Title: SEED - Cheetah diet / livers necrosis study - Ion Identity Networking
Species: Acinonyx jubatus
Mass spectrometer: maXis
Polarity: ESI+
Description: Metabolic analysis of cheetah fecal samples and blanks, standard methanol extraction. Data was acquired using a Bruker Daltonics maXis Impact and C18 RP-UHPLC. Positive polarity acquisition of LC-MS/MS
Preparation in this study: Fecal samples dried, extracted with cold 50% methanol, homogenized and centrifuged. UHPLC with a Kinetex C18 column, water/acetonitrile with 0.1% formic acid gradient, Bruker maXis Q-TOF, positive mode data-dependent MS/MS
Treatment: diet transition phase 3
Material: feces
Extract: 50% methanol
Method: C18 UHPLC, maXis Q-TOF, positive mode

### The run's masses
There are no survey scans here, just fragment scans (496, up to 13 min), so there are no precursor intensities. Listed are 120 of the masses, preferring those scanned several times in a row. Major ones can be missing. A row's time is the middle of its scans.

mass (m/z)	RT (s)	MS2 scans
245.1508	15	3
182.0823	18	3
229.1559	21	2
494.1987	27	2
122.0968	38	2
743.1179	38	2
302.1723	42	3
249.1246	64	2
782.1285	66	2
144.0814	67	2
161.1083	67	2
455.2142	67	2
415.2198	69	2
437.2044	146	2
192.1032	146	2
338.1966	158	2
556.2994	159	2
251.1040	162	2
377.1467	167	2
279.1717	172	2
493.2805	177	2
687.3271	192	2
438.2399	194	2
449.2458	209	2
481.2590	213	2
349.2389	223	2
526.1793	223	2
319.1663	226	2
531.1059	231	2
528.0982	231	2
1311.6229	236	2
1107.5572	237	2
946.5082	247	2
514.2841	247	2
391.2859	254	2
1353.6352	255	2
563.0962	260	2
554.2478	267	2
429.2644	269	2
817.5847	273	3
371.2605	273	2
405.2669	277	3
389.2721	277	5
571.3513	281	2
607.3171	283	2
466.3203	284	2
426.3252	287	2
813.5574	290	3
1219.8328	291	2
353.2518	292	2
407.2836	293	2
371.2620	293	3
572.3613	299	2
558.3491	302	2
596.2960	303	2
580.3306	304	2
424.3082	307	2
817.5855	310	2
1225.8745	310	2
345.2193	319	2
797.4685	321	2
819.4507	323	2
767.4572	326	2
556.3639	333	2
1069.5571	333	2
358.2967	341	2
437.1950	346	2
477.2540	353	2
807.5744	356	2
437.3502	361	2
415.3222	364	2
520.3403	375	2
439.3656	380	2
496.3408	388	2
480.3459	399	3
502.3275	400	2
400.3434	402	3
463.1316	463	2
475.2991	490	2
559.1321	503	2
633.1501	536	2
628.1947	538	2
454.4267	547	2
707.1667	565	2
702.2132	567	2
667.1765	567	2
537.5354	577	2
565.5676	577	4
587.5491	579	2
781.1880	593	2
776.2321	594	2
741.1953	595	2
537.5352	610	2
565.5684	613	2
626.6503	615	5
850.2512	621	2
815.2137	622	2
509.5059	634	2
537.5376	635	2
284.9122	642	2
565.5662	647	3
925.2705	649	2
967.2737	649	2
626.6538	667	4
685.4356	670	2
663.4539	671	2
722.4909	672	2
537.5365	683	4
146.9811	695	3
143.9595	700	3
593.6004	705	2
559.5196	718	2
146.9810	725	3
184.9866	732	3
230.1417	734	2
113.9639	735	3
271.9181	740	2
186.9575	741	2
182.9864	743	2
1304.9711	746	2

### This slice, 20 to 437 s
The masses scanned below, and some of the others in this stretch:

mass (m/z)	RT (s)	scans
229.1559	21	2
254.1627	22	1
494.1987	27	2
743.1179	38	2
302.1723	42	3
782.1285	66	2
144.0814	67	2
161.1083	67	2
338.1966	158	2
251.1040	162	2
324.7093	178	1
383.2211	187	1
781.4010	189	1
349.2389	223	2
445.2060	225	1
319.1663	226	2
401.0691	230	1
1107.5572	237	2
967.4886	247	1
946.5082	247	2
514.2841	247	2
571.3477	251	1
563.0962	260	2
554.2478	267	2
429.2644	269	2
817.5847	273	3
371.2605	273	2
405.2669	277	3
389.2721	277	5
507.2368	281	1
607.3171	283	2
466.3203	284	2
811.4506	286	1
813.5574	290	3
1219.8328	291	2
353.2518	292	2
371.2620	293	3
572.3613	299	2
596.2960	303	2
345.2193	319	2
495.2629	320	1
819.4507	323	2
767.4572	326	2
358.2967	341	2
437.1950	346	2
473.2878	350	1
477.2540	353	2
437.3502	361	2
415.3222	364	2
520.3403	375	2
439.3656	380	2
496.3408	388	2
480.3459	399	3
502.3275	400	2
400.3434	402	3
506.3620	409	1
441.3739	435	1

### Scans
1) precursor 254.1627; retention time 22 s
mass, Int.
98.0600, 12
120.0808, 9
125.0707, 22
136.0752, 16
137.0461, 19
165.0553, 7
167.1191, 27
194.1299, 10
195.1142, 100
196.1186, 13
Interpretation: [M+H]+ of C11H19N5O2; a weak lead is Verpacamide A, NC(N)=NCCCC1NC(=O)C2CCCN2C1=O or something close to it. Class: Carboxylic acids and derivatives.
Fragment ions: 98.0600 C5H8NO+; 120.0808 C8H10N+; 125.0707 C6H9N2O+; 136.0752 C8H10NO+; 137.0461 C5H5N4O+; 167.1191 C9H15N2O+; 194.1299 C10H16N3O+; 195.1142 C10H15N2O2+

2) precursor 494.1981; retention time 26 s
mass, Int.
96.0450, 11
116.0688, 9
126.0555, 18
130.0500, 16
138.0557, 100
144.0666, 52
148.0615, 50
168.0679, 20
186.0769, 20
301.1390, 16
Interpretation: [M+H]+ of C19H31N3O12; a weak lead is CC(=O)NC1C(O)OC(CO)C(O)C1OC(C)C(=O)NC(C)C(=O)NC(CCC(=O)O)C(=O)O or something close to it.
Fragment ions: 96.0450 C5H6NO+; 126.0555 C6H8NO2+; 130.0500 C5H8NO3+; 138.0557 C7H8NO2+; 144.0666 C6H10NO3+; 148.0615 C5H10NO4+; 168.0679 C11H8N2+•; 186.0769 C8H12NO4+; 301.1390 C13H21N2O6+

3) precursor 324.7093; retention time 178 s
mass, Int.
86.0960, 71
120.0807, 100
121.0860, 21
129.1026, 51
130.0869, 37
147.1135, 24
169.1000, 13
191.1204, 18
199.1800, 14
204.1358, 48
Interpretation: By mass alone: 120.0807 C8H10N+, 86.0960 C5H12N+. Possible markers: 120.0807 (phenylalanine immonium), 86.0960 (leucine or isoleucine immonium).

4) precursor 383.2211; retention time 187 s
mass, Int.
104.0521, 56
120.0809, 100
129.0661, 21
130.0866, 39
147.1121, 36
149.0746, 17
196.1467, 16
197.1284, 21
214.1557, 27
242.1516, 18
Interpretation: By mass alone: 129.0661 C5H9N2O2+, 120.0809 C8H10N+. Possible markers: 120.0809 (phenylalanine immonium).

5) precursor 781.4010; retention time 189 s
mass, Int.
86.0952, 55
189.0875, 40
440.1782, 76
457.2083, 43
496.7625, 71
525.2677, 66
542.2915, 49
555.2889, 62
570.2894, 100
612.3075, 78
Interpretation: Unknown.

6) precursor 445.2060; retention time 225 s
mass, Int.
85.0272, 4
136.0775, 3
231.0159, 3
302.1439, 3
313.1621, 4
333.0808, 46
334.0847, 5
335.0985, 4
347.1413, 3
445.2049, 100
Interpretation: [M+Na]+ of C19H34O10; a weak lead is 1-Octen-3-yl primeveroside, C=CC(CCCCC)OC1OC(COC2OCC(O)C(O)C2O)C(O)C(O)C1O or something close to it. Class: Fatty Acyls.
Candidates for C19H34O10 [M+Na]+, with the chance of each: 1-Octen-3-yl primeveroside, C=CC(CCCCC)OC1OC(COC2OCC(O)C(O)C2O)C(O)C(O)C1O 0.33; none of these 0.67
Fragment ions: 85.0272 C2H6NaO2+; 231.0159 C8H7O8+; 313.1621 C14H26NaO6+; 333.0808 C11H18NaO10+; 445.2049 C19H34NaO10+ (precursor)

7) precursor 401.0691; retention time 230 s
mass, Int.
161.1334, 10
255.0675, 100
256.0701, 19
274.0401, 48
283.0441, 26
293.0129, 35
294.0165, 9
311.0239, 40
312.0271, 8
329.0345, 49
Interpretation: By mass alone: 161.1334 C12H17+.

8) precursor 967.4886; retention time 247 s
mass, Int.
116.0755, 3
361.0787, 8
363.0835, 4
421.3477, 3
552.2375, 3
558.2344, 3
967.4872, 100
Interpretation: Ion formula probably C47H76NaO19+.
Candidates for C47H76O19 [M+Na]+, with the chance of each: Kudzusaponin SA2, CC1(C)CC2C3=CCC4C5(C)CCC(OC6OC(C(=O)O)C(O)C(O)C6OC6OC(CO)C(O)C(O)C6O)C(C)(CO)C5CCC4(C)C3(C)CCC2(C)C(OC2OCC(O)C(O)C2O)C1O 0.22; CC1(C)CC2C3=CCC4C5(C)CCC(OC6OC(C(=O)O)C(O)C(O)C6OC6OC(CO)C(O)C(O)C6O)C(C)(CO)C5CCC4(C)C3(C)CCC2(C)C(O)C1OC1OCC(O)C(O)C1O 0.03; none of these 0.75
Fragment ions: 361.0787 C14H17O11+; 558.2344 C26H38O13+•; 967.4872 C47H76NaO19+ (precursor)

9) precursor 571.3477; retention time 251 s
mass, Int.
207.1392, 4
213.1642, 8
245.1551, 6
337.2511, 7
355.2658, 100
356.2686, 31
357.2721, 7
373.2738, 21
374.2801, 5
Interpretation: The ion is C30H51O10+.

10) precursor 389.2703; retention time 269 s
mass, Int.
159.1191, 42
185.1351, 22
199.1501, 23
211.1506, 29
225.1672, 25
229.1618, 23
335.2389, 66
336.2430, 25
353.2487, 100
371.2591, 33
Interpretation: The ion is C24H37O4+. Class: Steroids and steroid derivatives. This scan alone may not settle the call.
Fragment ions: 199.1501 C15H19+; 335.2389 C24H31O+; 353.2487 C24H33O2+; 371.2591 C24H35O3+

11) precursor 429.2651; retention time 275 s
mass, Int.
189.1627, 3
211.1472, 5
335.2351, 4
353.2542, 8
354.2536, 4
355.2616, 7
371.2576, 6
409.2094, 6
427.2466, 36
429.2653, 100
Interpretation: The ion is C24H38NaO5+. This scan alone may not settle the call.

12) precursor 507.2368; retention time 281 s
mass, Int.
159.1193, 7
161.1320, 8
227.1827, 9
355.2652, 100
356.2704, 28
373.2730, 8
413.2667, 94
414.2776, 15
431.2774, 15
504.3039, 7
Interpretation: Not annotated.

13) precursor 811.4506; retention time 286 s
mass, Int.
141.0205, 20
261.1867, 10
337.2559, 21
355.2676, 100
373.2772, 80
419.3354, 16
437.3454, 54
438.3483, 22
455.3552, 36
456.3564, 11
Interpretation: Ion formula probably C42H67O15+.
Fragment ions: 261.1867 C17H25O2+; 337.2559 C24H33O+; 373.2772 C24H37O3+; 419.3354 C23H47O6+; 437.3454 C30H45O2+; 455.3552 C30H47O3+

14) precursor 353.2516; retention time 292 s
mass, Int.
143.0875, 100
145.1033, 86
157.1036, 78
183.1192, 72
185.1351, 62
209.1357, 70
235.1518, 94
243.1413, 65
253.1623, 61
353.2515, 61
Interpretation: Ion formula probably C24H33O2+. This scan alone may not settle the call. Some main peaks are unassigned, so the spectrum may be mixed.

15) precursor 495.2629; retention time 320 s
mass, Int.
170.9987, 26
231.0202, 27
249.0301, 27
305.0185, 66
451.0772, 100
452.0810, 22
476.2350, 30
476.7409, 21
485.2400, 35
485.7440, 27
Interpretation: Not annotated.

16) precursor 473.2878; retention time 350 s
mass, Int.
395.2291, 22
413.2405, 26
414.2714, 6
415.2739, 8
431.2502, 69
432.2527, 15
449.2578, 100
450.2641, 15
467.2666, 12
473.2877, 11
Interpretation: Ion formula probably C26H42NaO6+. This scan alone may not settle the call. Some main peaks are unassigned, so the spectrum may be mixed.

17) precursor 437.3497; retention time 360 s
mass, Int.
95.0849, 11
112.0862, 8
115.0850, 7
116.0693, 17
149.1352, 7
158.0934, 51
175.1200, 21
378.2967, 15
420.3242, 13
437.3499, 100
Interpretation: Likely the lipid FA 18:2 amide of arginine (C24H44N4O3, [M+H]+).
Fragment ions: 95.0849 C7H11+; 112.0862 C5H10N3+; 158.0934 C6H12N3O2+; 175.1200 C6H15N4O2+; 420.3242 C24H42N3O3+; 437.3499 C24H45N4O3+ (precursor)

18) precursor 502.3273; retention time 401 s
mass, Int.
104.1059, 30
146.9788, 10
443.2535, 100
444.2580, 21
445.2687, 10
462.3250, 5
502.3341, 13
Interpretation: Likely formula C24H50NO6P ([M+Na]+, ion C24H50NNaO6P+). Class: Glycerophospholipids.
Fragment ions: 443.2535 C21H41NaO6P+; 445.2687 C21H43NaO6P+; 502.3341 C24H50NNaO6P+ (precursor)

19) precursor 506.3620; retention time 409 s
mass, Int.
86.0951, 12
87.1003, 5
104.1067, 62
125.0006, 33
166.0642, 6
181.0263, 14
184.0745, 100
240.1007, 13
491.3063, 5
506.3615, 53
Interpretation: A weak lead: LPC O-18:2, C26H52NO6P, [M+H]+.
Fragment ions: 104.1067 C5H14NO+; 125.0006 C2H6O4P+; 166.0642 C5H13NO3P+; 181.0263 C5H10O5P+; 184.0745 C5H15NO4P+; 240.1007 C8H19NO5P+; 506.3615 C26H53NO6P+ (precursor)

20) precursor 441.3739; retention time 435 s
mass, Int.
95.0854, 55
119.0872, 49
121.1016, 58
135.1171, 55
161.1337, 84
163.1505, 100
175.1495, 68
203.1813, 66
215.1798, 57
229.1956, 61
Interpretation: The ion is C30H49O2+. Class: Prenol lipids.
Fragment ions: 95.0854 C7H11+; 121.1016 C9H13+; 135.1171 C10H15+; 161.1337 C12H17+; 175.1495 C13H19+; 203.1813 C15H23+; 215.1798 C16H23+; 229.1956 C17H25+

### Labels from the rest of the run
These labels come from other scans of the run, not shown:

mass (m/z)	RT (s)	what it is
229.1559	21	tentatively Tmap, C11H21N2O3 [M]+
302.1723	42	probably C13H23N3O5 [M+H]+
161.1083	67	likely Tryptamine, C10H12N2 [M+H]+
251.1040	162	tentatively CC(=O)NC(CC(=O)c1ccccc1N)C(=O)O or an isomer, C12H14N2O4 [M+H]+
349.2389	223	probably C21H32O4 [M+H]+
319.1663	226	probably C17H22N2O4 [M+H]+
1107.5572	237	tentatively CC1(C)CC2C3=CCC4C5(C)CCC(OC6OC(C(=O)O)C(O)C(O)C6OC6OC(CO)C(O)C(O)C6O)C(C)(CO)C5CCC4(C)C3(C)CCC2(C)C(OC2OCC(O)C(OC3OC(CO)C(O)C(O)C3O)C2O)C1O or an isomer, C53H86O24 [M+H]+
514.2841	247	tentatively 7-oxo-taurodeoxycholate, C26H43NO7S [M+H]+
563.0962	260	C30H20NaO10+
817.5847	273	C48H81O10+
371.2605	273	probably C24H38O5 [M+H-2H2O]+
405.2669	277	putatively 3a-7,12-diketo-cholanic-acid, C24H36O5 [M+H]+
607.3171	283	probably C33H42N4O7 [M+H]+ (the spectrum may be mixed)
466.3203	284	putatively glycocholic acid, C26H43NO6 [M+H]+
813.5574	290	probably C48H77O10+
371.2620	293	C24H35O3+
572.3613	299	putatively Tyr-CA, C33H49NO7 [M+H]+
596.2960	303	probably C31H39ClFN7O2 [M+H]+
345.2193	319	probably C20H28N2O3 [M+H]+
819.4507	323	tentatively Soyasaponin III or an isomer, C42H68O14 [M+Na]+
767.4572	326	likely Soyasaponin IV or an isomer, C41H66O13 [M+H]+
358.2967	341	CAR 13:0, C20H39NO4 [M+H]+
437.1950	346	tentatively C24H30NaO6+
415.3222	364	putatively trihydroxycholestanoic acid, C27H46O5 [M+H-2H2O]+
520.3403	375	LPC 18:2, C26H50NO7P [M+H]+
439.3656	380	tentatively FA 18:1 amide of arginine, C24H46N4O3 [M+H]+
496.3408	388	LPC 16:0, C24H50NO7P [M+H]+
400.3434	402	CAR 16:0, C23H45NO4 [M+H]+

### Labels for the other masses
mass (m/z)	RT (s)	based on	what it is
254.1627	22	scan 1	tentatively Verpacamide A or an isomer, C11H19N5O2 [M+H]+
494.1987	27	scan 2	tentatively CC(=O)NC1C(O)OC(CO)C(O)C1OC(C)C(=O)NC(C)C(=O)NC(CCC(=O)O)C(=O)O or an isomer, C19H31N3O12 [M+H]+
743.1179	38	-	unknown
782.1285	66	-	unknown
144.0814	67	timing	probably [M+H-NH3]+ of the molecule that gives 161.1083 (likely Tryptamine)
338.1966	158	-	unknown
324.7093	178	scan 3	unknown
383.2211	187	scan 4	unknown
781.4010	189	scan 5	unknown
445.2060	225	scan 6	tentatively 1-Octen-3-yl primeveroside or an isomer, C19H34O10 [M+Na]+
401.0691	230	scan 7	unknown
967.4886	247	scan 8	tentatively C47H76NaO19+
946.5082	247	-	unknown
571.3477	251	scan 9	probably C30H51O10+
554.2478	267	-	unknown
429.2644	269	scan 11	probably C24H38NaO5+
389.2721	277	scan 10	probably C24H37O4+
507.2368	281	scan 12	unknown
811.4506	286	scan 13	tentatively C42H67O15+
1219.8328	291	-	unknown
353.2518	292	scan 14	tentatively C24H33O2+ (the spectrum may be mixed)
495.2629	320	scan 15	unknown
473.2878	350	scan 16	tentatively C26H42NaO6+ (the spectrum may be mixed)
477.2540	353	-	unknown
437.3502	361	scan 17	likely FA 18:2 amide of arginine, C24H44N4O3 [M+H]+
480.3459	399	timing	probably [M+H]+ of the molecule that gives 502.3275 (C24H50NO6P)
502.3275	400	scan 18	probably C24H50NO6P [M+Na]+
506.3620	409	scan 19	tentatively LPC O-18:2, C26H52NO6P [M+H]+
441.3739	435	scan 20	C30H49O2+

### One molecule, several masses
- At 67 s, 2 masses probably come from one molecule, likely Tryptamine (C10H12N2): 161.1083 [M+H]+ and 144.0814 [M+H-NH3]+.
- At 400 s, 2 masses probably come from one molecule, C24H50NO6P: 502.3275 [M+Na]+ and 480.3459 [M+H]+.